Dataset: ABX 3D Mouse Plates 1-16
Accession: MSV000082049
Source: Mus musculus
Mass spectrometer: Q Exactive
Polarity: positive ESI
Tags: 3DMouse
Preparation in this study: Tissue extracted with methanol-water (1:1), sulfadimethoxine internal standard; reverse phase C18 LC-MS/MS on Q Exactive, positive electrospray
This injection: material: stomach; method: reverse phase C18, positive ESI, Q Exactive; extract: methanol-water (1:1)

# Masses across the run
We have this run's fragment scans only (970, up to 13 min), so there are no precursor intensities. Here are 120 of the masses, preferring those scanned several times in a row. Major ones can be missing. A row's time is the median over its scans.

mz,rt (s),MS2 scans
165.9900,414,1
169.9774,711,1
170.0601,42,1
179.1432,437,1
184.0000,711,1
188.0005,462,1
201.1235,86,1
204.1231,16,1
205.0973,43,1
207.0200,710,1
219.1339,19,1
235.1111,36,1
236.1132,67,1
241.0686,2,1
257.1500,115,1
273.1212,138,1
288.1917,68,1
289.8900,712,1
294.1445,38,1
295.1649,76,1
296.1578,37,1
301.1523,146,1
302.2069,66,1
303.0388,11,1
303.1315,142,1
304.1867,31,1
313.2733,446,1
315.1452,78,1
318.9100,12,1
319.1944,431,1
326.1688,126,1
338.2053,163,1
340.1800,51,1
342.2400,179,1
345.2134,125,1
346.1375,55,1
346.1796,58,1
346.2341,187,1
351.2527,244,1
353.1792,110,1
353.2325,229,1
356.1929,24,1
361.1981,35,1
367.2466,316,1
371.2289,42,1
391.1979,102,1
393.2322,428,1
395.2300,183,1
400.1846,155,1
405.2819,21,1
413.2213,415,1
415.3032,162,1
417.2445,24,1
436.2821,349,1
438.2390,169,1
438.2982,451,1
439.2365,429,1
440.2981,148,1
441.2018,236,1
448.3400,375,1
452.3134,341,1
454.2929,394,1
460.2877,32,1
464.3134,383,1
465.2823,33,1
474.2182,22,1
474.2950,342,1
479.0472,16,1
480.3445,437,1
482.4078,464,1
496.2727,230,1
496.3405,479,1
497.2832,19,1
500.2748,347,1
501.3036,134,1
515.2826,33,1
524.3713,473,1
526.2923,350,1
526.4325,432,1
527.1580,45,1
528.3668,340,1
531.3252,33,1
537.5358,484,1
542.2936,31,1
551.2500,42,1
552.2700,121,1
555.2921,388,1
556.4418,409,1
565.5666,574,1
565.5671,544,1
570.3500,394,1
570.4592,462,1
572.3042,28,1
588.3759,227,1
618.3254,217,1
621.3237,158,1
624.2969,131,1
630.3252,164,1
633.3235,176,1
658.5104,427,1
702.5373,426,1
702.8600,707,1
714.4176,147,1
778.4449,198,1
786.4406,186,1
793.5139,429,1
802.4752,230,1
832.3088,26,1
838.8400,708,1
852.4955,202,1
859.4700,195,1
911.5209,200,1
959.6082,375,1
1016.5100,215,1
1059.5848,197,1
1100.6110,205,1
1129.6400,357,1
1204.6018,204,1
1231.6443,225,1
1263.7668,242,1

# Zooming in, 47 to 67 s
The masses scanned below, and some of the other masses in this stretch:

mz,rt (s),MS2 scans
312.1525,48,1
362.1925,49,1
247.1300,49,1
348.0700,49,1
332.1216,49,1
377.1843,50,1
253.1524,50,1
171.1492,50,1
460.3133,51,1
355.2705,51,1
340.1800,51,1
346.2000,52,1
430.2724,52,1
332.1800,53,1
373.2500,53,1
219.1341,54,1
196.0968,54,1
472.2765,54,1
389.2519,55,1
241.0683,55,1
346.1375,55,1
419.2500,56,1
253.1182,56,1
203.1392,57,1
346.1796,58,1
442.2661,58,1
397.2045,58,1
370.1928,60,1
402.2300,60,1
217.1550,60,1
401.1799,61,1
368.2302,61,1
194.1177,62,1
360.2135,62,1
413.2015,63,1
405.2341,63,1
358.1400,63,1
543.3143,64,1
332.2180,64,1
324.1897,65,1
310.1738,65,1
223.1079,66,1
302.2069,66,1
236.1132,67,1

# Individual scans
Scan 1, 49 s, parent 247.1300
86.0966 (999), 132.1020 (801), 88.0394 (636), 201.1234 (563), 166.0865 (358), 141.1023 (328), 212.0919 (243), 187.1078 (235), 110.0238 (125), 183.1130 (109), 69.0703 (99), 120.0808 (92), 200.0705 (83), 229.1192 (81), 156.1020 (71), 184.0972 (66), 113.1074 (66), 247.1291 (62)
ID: aspartylleucine, C10H18N2O5, [M+H]+, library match (level 2). SMILES CC(C)CC(NC(=O)C(N)CC(=O)O)C(=O)O Regioisomers cannot be ruled out by MS2. Compound class: Organic acids and derivatives / Carboxylic acids and derivatives.
Annotated peaks: 247.1291 precursor; 229.1192 C10H17N2O4+ (H2O lost); 212.0919 C10H14NO4+ (H2O + NH3 lost); 201.1234 C9H17N2O3+ (CH2O2 lost); 187.1078 C8H15N2O3+ (C2H4O2 lost); 184.0972 C9H14NO3+ (CH5NO2 lost); 183.1130 C9H15N2O2+ (CH2O2 + H2O lost); 166.0865 C9H12NO2+; 156.1020 C8H14NO2+ (C2H5NO3 lost); 141.1023 C7H13N2O+; 132.1020 C6H14NO2+; 120.0808 C8H10N+; 113.1074 C6H13N2+; 110.0238 C5H4NO2+; 88.0394 C3H6NO2+; 86.0966 C5H12N+; 69.0703 C5H9+

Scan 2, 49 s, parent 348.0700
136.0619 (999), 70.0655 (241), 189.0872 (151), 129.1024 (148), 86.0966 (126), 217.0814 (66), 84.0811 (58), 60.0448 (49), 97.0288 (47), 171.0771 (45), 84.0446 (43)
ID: [M+H]+ of C10H14N5O7P; probably adenosine 5'-monophosphate, Nc1ncnc2c1ncn2C1OC(COP(=O)(O)O)C(O)C1O or a near isomer.
Annotated peaks: 189.0872 C7H13N2O4+; 171.0771 C7H11N2O3+; 136.0619 C5H6N5+; 129.1024 C6H13N2O+; 97.0288 C5H5O2+; 86.0966 C5H12N+; 84.0811 C5H10N+; 84.0446 C4H6NO+; 70.0655 C4H8N+; 60.0448 C2H6NO+
Chance of each structure for C10H14N5O7P [M+H]+: adenosine 5'-monophosphate, Nc1ncnc2c1ncn2C1OC(COP(=O)(O)O)C(O)C1O, p=0.50; 2'-Adenylic acid, Nc1ncnc2c1ncn2C1OC(CO)C(O)C1OP(=O)(O)O, p=0.03; none of these, p=0.47

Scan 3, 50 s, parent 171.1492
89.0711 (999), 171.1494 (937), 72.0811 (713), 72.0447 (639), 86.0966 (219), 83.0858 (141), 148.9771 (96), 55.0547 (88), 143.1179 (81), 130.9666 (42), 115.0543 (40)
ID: Likely formula C9H18N2O ([M+H]+, ion C9H19N2O+).
Annotated peaks: 171.1494 precursor; 143.1179 C7H15N2O+ (C2H4 lost); 89.0711 C3H9N2O+ (C6H10 lost); 86.0966 C5H12N+ (C4H7NO lost); 83.0858 C6H11+ (C3H8N2O lost); 72.0811 C4H10N+ (C5H9NO lost); 72.0447 C3H6NO+ (C6H13N lost); 55.0547 C4H7+
Chance of each structure for C9H18N2O [M+H]+: 3-Cyclohexyl-1,1-dimethylurea, CN(C)C(=O)NC1CCCCC1, p=0.17; none of these, p=0.83

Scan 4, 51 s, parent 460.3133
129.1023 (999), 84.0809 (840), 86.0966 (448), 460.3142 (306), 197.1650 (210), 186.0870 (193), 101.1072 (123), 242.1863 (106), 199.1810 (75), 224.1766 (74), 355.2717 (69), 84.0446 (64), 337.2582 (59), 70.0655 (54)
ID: Likely formula C21H41N5O6 ([M+H]+, ion C21H42N5O6+). Likely class: Polypeptides.
Annotated peaks: 460.3142 precursor; 355.2717 C18H35N4O3+; 337.2582 C17H37O6+; 242.1863 C12H24N3O2+; 224.1766 C12H22N3O+; 199.1810 C11H23N2O+; 197.1650 C11H21N2O+; 186.0870 C7H12N3O3+; 129.1023 C6H13N2O+; 101.1072 C5H13N2+; 86.0966 C5H12N+; 84.0809 C5H10N+; 84.0446 C4H6NO+; 70.0655 C4H8N+

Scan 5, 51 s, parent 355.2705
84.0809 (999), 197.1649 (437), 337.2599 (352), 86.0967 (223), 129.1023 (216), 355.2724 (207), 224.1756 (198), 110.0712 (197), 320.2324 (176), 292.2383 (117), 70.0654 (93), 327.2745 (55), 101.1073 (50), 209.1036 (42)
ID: Likely formula C18H34N4O3 ([M+H]+, ion C18H35N4O3+).
Annotated peaks: 355.2724 precursor; 337.2599 C18H33N4O2+ (H2O lost); 327.2745 C17H35N4O2+ (CO lost); 320.2324 C18H30N3O2+ (H2O + NH3 lost); 292.2383 C17H30N3O+ (CH5NO2 lost); 224.1756 C12H22N3O+; 197.1649 C11H21N2O+; 129.1023 C6H13N2O+; 110.0712 C5H8N3+; 101.1073 C5H13N2+; 86.0967 C5H12N+; 84.0809 C5H10N+; 70.0654 C4H8N+

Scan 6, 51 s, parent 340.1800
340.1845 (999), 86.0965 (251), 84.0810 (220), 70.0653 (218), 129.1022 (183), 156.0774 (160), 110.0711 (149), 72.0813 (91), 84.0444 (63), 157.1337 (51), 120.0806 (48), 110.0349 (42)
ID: Candidate ion formulas, none certain: C15H26N5O2S+, score 0.60. If right, neutral C15H25N5O2S, [M+H]+. Assuming C15H26N5O2S+: fragments: 157.1337 C8H17N2O+, 156.0774 C6H10N3O2+, 129.1022 C6H13N2O+, 120.0806 C8H10N+, 110.0711 C5H8N3+, 110.0349 C4H4N3O+, 86.0965 C5H12N+, 84.0810 C5H10N+, 84.0444 C4H6NO+, 72.0813 C4H10N+, 70.0653 C4H8N+.

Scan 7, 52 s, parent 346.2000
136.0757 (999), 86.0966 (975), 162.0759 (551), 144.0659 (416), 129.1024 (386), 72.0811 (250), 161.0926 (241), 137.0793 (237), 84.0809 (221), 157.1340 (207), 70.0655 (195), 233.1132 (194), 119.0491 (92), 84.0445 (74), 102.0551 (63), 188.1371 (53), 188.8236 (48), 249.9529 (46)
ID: Fragments with one fitting formula: 157.1340 C8H17N2O+, 144.0659 C6H10NO3+, 136.0757 C8H10NO+, 129.1024 C6H13N2O+, 102.0551 C4H8NO2+, 86.0966 C5H12N+, 84.0809 C5H10N+, 84.0445 C4H6NO+, 72.0811 C4H10N+, 70.0655 C4H8N+. Commonly read as 136.0757 (tyrosine immonium), 86.0966 (leucine or isoleucine immonium), 84.0809 (lysine or pipecolate immonium), though other structures fit. Candidate ion formulas, none certain: C20H28NO4+, score 0.21.

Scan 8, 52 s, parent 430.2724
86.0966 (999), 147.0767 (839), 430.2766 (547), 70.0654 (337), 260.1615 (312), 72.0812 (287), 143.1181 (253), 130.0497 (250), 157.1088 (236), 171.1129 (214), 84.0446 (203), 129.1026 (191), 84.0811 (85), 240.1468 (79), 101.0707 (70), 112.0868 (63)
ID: Fragments with one fitting formula: 171.1129 C8H15N2O2+, 147.0767 C5H11N2O3+, 143.1181 C7H15N2O+, 130.0497 C5H8NO3+, 129.1026 C6H13N2O+, 112.0868 C5H10N3+, 101.0707 C4H9N2O+, 86.0966 C5H12N+, 84.0811 C5H10N+, 84.0446 C4H6NO+, 72.0812 C4H10N+, 70.0654 C4H8N+. Commonly read as 86.0966 (leucine or isoleucine immonium), 84.0446 (glutamate or glutamine fragment), 70.0654 (proline immonium), though other structures fit.

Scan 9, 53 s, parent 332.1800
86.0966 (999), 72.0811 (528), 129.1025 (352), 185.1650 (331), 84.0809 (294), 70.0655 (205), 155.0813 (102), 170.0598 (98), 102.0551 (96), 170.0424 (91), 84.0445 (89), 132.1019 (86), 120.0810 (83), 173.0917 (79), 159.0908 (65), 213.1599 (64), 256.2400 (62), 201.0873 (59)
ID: Likely formula C14H25N3O6 ([M+H]+, ion C14H26N3O6+).
Annotated peaks: 213.1599 C11H21N2O2+; 201.0873 C8H13N2O4+; 185.1650 C10H21N2O+; 173.0917 C7H13N2O3+; 170.0598 C11H8NO+; 159.0908 C10H11N2+; 155.0813 C7H11N2O2+; 132.1019 C6H14NO2+; 129.1025 C6H13N2O+; 120.0810 C8H10N+; 102.0551 C4H8NO2+; 86.0966 C5H12N+; 84.0809 C5H10N+; 84.0445 C4H6NO+; 72.0811 C4H10N+; 70.0655 C4H8N+
Chance of each structure for C14H25N3O6 [M+H]+: Glu-Ala-Leu, CC(C)CC(NC(=O)C(C)NC(=O)C(N)CCC(=O)O)C(=O)O, p=0.17; Glu-Ala-Ile, CCC(C)C(NC(=O)C(C)NC(=O)C(N)CCC(=O)O)C(=O)O, p=0.12; none of these, p=0.71

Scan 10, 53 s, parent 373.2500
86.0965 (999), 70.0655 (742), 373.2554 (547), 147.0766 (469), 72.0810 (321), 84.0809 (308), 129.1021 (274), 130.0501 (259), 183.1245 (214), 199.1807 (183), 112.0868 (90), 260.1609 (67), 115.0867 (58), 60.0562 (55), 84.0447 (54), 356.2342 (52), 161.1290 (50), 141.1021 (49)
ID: Fragments with one fitting formula: 147.0766 C5H11N2O3+, 130.0501 C5H8NO3+, 115.0867 C5H11N2O+, 112.0868 C5H10N3+, 86.0965 C5H12N+, 84.0809 C5H10N+, 84.0447 C4H6NO+, 72.0810 C4H10N+, 70.0655 C4H8N+. Commonly read as 86.0965 (leucine or isoleucine immonium), 84.0809 (lysine or pipecolate immonium), 70.0655 (proline immonium), though other structures fit.

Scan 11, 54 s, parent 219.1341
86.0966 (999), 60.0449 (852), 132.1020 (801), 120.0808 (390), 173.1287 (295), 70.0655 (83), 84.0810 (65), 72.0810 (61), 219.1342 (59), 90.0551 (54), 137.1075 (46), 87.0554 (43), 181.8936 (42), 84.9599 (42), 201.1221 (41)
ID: Likely formula C9H18N2O4 ([M+H]+, ion C9H19N2O4+). Likely class: Carboxylic acids and derivatives.
Annotated peaks: 219.1342 precursor; 173.1287 C8H17N2O2+ (CH2O2 lost); 137.1075 C8H13N2+; 132.1020 C6H14NO2+ (C3H5NO2 lost); 120.0808 C8H10N+; 90.0551 C3H8NO2+; 87.0554 C3H7N2O+; 86.0966 C5H12N+; 84.0810 C5H10N+; 72.0810 C4H10N+; 70.0655 C4H8N+; 60.0449 C2H6NO+
Chance of each structure for C9H18N2O4 [M+H]+: Serylleucine, CC(C)CC(NC(=O)C(N)CO)C(=O)O, p=0.07; Ser-Ile, CCC(C)C(NC(=O)C(N)CO)C(=O)O, p=0.03; none of these, p=0.90

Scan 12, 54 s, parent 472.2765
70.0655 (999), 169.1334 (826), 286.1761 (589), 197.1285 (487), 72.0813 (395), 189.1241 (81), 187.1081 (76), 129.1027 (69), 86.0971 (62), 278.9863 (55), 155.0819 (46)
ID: Likely formula C21H37N5O7 ([M+H]+, ion C21H38N5O7+).
Annotated peaks: 286.1761 C13H24N3O4+; 197.1285 C10H17N2O2+; 189.1241 C8H17N2O3+; 187.1081 C8H15N2O3+; 169.1334 C9H17N2O+; 155.0819 C7H11N2O2+; 129.1027 C6H13N2O+; 86.0971 C5H12N+; 72.0813 C4H10N+; 70.0655 C4H8N+

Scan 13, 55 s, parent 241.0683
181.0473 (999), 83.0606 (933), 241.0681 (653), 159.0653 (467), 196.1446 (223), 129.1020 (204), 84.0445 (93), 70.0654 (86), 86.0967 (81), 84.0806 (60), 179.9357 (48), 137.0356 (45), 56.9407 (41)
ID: Losses from the precursor: C2H4O2 to 181.0473. Fragments with one fitting formula: 84.0445 C4H6NO+, 83.0606 C4H7N2+, 70.0654 C4H8N+.

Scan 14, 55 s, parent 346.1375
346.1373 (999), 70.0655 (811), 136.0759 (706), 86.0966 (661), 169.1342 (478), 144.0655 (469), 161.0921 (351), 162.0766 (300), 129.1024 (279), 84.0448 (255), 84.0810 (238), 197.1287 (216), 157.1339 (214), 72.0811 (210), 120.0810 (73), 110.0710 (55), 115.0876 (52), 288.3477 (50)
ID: Likely formula C15H21N3O5 ([M+Na]+, ion C15H21N3NaO5+). This scan alone may not settle the call.
Annotated peaks: 346.1373 precursor; 197.1287 C10H17N2O2+; 169.1342 C9H17N2O+; 162.0766 C6H12NO4+; 161.0921 C6H13N2O3+; 157.1339 C8H17N2O+; 144.0655 C6H10NO3+; 136.0759 C8H10NO+; 129.1024 C6H13N2O+; 120.0810 C8H10N+; 115.0876 C5H11N2O+; 110.0710 C5H8N3+; 86.0966 C5H12N+; 84.0810 C5H10N+; 84.0448 C4H6NO+; 72.0811 C4H10N+; 70.0655 C4H8N+
Chance of each structure for C15H21N3O5 [M+Na]+: Ser-Ala-Phe, CC(NC(=O)C(N)CO)C(=O)NC(Cc1ccccc1)C(=O)O, p=0.11; Ala-Ser-Phe, CC(N)C(=O)NC(CO)C(=O)NC(Cc1ccccc1)C(=O)O, p=0.04; none of these, p=0.85

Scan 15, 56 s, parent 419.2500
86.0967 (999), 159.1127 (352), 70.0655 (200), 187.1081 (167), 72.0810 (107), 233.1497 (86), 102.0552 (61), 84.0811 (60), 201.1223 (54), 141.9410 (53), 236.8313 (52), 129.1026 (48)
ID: Likely formula C18H34N4O7 ([M+H]+, ion C18H35N4O7+). Likely class: Polypeptides. This scan alone may not settle the call.
Annotated peaks: 233.1497 C10H21N2O4+; 187.1081 C8H15N2O3+; 159.1127 C7H15N2O2+; 129.1026 C6H13N2O+; 102.0552 C4H8NO2+; 86.0967 C5H12N+; 84.0811 C5H10N+; 72.0810 C4H10N+; 70.0655 C4H8N+

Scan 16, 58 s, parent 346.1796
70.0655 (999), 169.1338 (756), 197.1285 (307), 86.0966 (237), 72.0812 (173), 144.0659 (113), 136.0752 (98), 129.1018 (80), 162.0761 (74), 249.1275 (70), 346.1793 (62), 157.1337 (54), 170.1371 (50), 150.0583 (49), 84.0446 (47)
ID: [M+H]+ of C15H27N3O4S; probably Pro-Val-Met, CSCCC(NC(=O)C(NC(=O)C1CCCN1)C(C)C)C(=O)O or a near isomer. Likely class: Carboxylic acids and derivatives.
Annotated peaks: 346.1793 precursor; 249.1275 C10H21N2O3S+ (C5H7NO lost); 197.1285 C10H17N2O2+; 169.1338 C9H17N2O+; 162.0761 C6H12NO4+; 157.1337 C8H17N2O+; 150.0583 C5H12NO2S+; 144.0659 C6H10NO3+; 136.0752 C8H10NO+; 129.1018 C6H13N2O+; 86.0966 C5H12N+; 84.0446 C4H6NO+; 72.0812 C4H10N+; 70.0655 C4H8N+

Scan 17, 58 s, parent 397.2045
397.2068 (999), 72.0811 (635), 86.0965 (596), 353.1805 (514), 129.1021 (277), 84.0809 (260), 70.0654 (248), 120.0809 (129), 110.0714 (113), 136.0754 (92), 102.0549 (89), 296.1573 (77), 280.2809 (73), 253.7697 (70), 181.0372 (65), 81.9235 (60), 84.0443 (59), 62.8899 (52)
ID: Tentative composition C16H30N4NaO6+.
Annotated peaks: 397.2068 precursor; 353.1805 C14H26N4NaO5+ (C2H4O lost); 296.1573 C12H23N3NaO4+; 136.0754 C8H10NO+; 129.1021 C6H13N2O+; 120.0809 C8H10N+; 110.0714 C5H8N3+; 102.0549 C4H8NO2+; 86.0965 C5H12N+; 84.0809 C5H10N+; 84.0443 C4H6NO+; 72.0811 C4H10N+; 70.0654 C4H8N+

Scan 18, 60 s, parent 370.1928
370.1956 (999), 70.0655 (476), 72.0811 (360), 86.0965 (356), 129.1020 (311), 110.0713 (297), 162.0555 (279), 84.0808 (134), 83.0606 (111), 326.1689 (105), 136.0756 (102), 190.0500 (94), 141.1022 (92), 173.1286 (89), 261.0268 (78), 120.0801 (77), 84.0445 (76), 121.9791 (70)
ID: Tentative composition C15H29N3NaO6+. This ion alone may not settle the call.
Annotated peaks: 370.1956 precursor; 326.1689 C13H25N3NaO5+ (C2H4O lost); 190.0500 C10H8NO3+; 173.1286 C8H17N2O2+; 162.0555 C9H8NO2+; 141.1022 C7H13N2O+; 136.0756 C8H10NO+; 129.1020 C6H13N2O+; 120.0801 C8H10N+; 110.0713 C5H8N3+; 86.0965 C5H12N+; 84.0808 C5H10N+; 84.0445 C4H6NO+; 83.0606 C4H7N2+; 72.0811 C4H10N+; 70.0655 C4H8N+

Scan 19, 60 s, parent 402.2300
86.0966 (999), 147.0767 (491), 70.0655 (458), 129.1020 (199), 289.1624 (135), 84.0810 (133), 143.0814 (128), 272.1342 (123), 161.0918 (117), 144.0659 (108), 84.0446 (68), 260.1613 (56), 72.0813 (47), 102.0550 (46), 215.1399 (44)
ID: Fragments with one fitting formula: 161.0918 C6H13N2O3+, 147.0767 C5H11N2O3+, 144.0659 C6H10NO3+, 143.0814 C6H11N2O2+, 86.0966 C5H12N+, 84.0810 C5H10N+, 84.0446 C4H6NO+, 70.0655 C4H8N+. Commonly read as 86.0966 (leucine or isoleucine immonium), 70.0655 (proline immonium), though other structures fit.

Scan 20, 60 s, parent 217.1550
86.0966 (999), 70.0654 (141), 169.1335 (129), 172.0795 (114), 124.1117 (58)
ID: Likely formula C10H20N2O3 ([M+H]+, ion C10H21N2O3+). Likely class: Carboxylic acids and derivatives.
Annotated peaks: 169.1335 C9H17N2O+ (CH4O2 lost); 124.1117 C8H14N+ (C2H7NO3 lost); 86.0966 C5H12N+; 70.0654 C4H8N+

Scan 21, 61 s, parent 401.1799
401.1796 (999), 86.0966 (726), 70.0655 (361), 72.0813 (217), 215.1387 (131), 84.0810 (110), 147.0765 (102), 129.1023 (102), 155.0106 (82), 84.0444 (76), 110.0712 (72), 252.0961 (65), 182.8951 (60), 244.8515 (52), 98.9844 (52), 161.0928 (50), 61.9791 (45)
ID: Fragments with one fitting formula: 147.0765 C5H11N2O3+, 129.1023 C6H13N2O+, 110.0712 C5H8N3+, 86.0966 C5H12N+, 84.0810 C5H10N+, 84.0444 C4H6NO+, 72.0813 C4H10N+, 70.0655 C4H8N+. Commonly read as 86.0966 (leucine or isoleucine immonium), 84.0810 (lysine or pipecolate immonium), 70.0655 (proline immonium), though other structures fit.

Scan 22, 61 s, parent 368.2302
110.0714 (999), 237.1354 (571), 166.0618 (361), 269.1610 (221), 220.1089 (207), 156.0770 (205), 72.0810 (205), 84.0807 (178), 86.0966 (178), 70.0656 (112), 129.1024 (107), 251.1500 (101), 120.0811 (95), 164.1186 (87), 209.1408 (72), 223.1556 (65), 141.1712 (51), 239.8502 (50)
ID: Tentatively CC(C)CC(NC(=O)C(Cc1cnc[nH]1)NC(=O)C(N)C(C)C)C(=O)O or a related isomer (C17H29N5O4, [M+H]+). Likely class: Polypeptides.
Annotated peaks: 269.1610 C12H21N4O3+ (C5H9NO lost); 251.1500 C12H19N4O2+; 237.1354 C11H17N4O2+; 223.1556 C11H19N4O+; 220.1089 C11H14N3O2+; 166.0618 C7H8N3O2+; 164.1186 C9H14N3+; 156.0770 C6H10N3O2+; 129.1024 C6H13N2O+; 120.0811 C8H10N+; 110.0714 C5H8N3+; 86.0966 C5H12N+; 84.0807 C5H10N+; 72.0810 C4H10N+; 70.0656 C4H8N+
Chance of each structure for C17H29N5O4 [M+H]+: CCC(C)C(NC(=O)C(Cc1cnc[nH]1)NC(=O)C(N)C(C)C)C(=O)O, p=0.12; CC(C)CC(NC(=O)C(Cc1cnc[nH]1)NC(=O)C(N)C(C)C)C(=O)O, p=0.12; none of these, p=0.76

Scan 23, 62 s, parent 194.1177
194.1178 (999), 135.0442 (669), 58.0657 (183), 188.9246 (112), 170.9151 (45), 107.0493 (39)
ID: [M]+ of C11H16NO2; best candidate, uncertain: (4-carboxyphenyl)methyl-trimethylazanium, C[N+](C)(C)Cc1ccc(C(=O)O)cc1.
Annotated peaks: 194.1178 precursor; 135.0442 C8H7O2+ (C3H9N lost); 107.0493 C7H7O+ (C4H9NO lost); 58.0657 C3H8N+
Chance of each structure for C11H16NO2 [M]+: (4-carboxyphenyl)methyl-trimethylazanium, C[N+](C)(C)Cc1ccc(C(=O)O)cc1, p=0.57; (3-carboxyphenyl)methyl-trimethylazanium, C[N+](C)(C)Cc1cccc(C(=O)O)c1, p=0.06; none of these, p=0.37

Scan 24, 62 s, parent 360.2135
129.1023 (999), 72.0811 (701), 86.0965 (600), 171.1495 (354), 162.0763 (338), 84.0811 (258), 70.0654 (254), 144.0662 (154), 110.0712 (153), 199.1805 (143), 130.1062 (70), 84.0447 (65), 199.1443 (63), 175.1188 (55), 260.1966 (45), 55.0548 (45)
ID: Tentatively Val-Ile-Glu, CCC(C)C(NC(=O)C(N)C(C)C)C(=O)NC(CCC(=O)O)C(=O)O or a related isomer (C16H29N3O6, [M+H]+).
Annotated peaks: 260.1966 C12H26N3O3+; 199.1805 C11H23N2O+; 199.1443 C10H19N2O2+; 171.1495 C9H19N2O+; 162.0763 C6H12NO4+; 144.0662 C6H10NO3+; 129.1023 C6H13N2O+; 110.0712 C5H8N3+; 86.0965 C5H12N+; 84.0811 C5H10N+; 84.0447 C4H6NO+; 72.0811 C4H10N+; 70.0654 C4H8N+; 55.0548 C4H7+

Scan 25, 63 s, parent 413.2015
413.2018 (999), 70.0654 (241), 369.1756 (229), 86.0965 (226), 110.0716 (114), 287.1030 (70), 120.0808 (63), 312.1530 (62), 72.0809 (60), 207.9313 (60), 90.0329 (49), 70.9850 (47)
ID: Tentative composition C16H30N4NaO7+.
Annotated peaks: 413.2018 precursor; 312.1530 C12H23N3NaO5+; 120.0808 C8H10N+; 110.0716 C5H8N3+; 86.0965 C5H12N+; 72.0809 C4H10N+; 70.0654 C4H8N+

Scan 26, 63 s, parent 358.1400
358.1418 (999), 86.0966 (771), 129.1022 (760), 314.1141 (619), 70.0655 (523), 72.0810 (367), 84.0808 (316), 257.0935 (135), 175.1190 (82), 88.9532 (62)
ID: Best formula C18H19N3O5 as [M+H]+; not identified further.
Annotated peaks: 358.1418 precursor; 314.1141 C16H16N3O4+ (C2H4O lost); 257.0935 C14H13N2O3+; 129.1022 C6H13N2O+; 86.0966 C5H12N+; 84.0808 C5H10N+; 72.0810 C4H10N+; 70.0655 C4H8N+

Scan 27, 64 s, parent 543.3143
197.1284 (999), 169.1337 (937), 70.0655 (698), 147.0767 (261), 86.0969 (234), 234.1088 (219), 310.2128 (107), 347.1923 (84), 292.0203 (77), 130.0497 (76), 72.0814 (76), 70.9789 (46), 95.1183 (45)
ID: Likely formula C24H42N6O8 ([M+H]+, ion C24H43N6O8+). Likely class: Polypeptides.
Annotated peaks: 347.1923 C14H27N4O6+; 310.2128 C16H28N3O3+; 292.0203 C11H6N3O7+; 234.1088 C8H16N3O5+; 197.1284 C10H17N2O2+; 169.1337 C9H17N2O+; 147.0767 C5H11N2O3+; 130.0497 C5H8NO3+; 86.0969 C5H12N+; 72.0814 C4H10N+; 70.0655 C4H8N+
Chance of each structure for C24H42N6O8 [M+H]+: CCC(C)C(NC(=O)C(NC(=O)C1CCCN1)C(C)C)C(=O)NC(CO)C(=O)NC(CCC(N)=O)C(=O)O (in silico), p=0.17; none of these, p=0.83

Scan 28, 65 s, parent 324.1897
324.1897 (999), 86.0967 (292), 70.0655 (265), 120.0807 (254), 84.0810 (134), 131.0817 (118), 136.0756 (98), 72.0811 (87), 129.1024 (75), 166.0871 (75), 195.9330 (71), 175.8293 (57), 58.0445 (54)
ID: Tentative composition C14H27N3NaO4+. May be an in-source fragment.
Annotated peaks: 324.1897 precursor; 166.0871 C9H12NO2+; 136.0756 C8H10NO+; 131.0817 C5H11N2O2+; 129.1024 C6H13N2O+; 120.0807 C8H10N+; 86.0967 C5H12N+; 84.0810 C5H10N+; 72.0811 C4H10N+; 70.0655 C4H8N+

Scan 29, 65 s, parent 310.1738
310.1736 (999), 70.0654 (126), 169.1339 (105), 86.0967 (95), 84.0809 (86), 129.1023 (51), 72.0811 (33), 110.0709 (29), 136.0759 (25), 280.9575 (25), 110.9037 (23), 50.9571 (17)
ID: Tentative composition C13H25N3NaO4+. This ion alone may not settle the call.
Annotated peaks: 310.1736 precursor; 169.1339 C9H17N2O+; 136.0759 C8H10NO+; 129.1023 C6H13N2O+; 110.0709 C5H8N3+; 86.0967 C5H12N+; 84.0809 C5H10N+; 72.0811 C4H10N+; 70.0654 C4H8N+

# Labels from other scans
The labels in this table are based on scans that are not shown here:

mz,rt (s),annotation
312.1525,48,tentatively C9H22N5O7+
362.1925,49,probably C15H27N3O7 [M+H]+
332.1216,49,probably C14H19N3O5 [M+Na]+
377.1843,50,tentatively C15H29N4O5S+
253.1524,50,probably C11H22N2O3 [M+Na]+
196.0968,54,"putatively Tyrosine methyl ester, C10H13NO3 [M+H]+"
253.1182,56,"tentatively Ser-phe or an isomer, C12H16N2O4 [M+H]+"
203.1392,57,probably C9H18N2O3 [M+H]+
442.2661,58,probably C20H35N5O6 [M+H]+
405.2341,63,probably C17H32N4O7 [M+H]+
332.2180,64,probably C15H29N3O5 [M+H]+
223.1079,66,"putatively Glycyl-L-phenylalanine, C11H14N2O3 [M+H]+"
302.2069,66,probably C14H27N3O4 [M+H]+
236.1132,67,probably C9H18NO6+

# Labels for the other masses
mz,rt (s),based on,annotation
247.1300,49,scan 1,"putatively aspartylleucine or an isomer, C10H18N2O5 [M+H]+"
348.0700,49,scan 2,"likely adenosine 5'-monophosphate or an isomer, C10H14N5O7P [M+H]+"
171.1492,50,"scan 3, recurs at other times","probably C9H18N2O [M+H]+ (perhaps background, or a peak's tail)"
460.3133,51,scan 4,probably C21H41N5O6 [M+H]+
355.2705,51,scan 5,probably C18H34N4O3 [M+H]+
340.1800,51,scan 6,no label
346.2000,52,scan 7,no label
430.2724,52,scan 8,no label
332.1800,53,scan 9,probably C14H25N3O6 [M+H]+
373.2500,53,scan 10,no label
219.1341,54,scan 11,probably C9H18N2O4 [M+H]+
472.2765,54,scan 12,probably C21H37N5O7 [M+H]+
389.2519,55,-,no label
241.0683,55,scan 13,no label
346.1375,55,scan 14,probably C15H21N3O5 [M+Na]+
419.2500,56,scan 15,probably C18H34N4O7 [M+H]+
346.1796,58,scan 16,"likely Pro-Val-Met or an isomer, C15H27N3O4S [M+H]+"
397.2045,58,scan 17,tentatively C16H30N4NaO6+
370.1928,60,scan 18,tentatively C15H29N3NaO6+
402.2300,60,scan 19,no label
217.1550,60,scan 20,probably C10H20N2O3 [M+H]+
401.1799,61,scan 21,no label
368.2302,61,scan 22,"tentatively CC(C)CC(NC(=O)C(Cc1cnc[nH]1)NC(=O)C(N)C(C)C)C(=O)O or an isomer, C17H29N5O4 [M+H]+"
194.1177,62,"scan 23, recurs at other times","tentatively (4-carboxyphenyl)methyl-trimethylazanium, C11H16NO2 [M]+, usually a lab contaminant (perhaps background, or a peak's tail)"
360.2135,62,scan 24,"tentatively Val-Ile-Glu or an isomer, C16H29N3O6 [M+H]+"
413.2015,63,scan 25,tentatively C16H30N4NaO7+
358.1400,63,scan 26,probably C18H19N3O5 [M+H]+
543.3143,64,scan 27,probably C24H42N6O8 [M+H]+
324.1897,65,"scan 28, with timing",probably [M+Na]+ of the molecule that gives 302.2069 (C14H27N3O4)
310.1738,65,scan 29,tentatively C13H25N3NaO4+

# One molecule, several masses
- At 66 s, 2 masses probably come from one molecule, C14H27N3O4: 302.2069 [M+H]+ and 324.1897 [M+Na]+.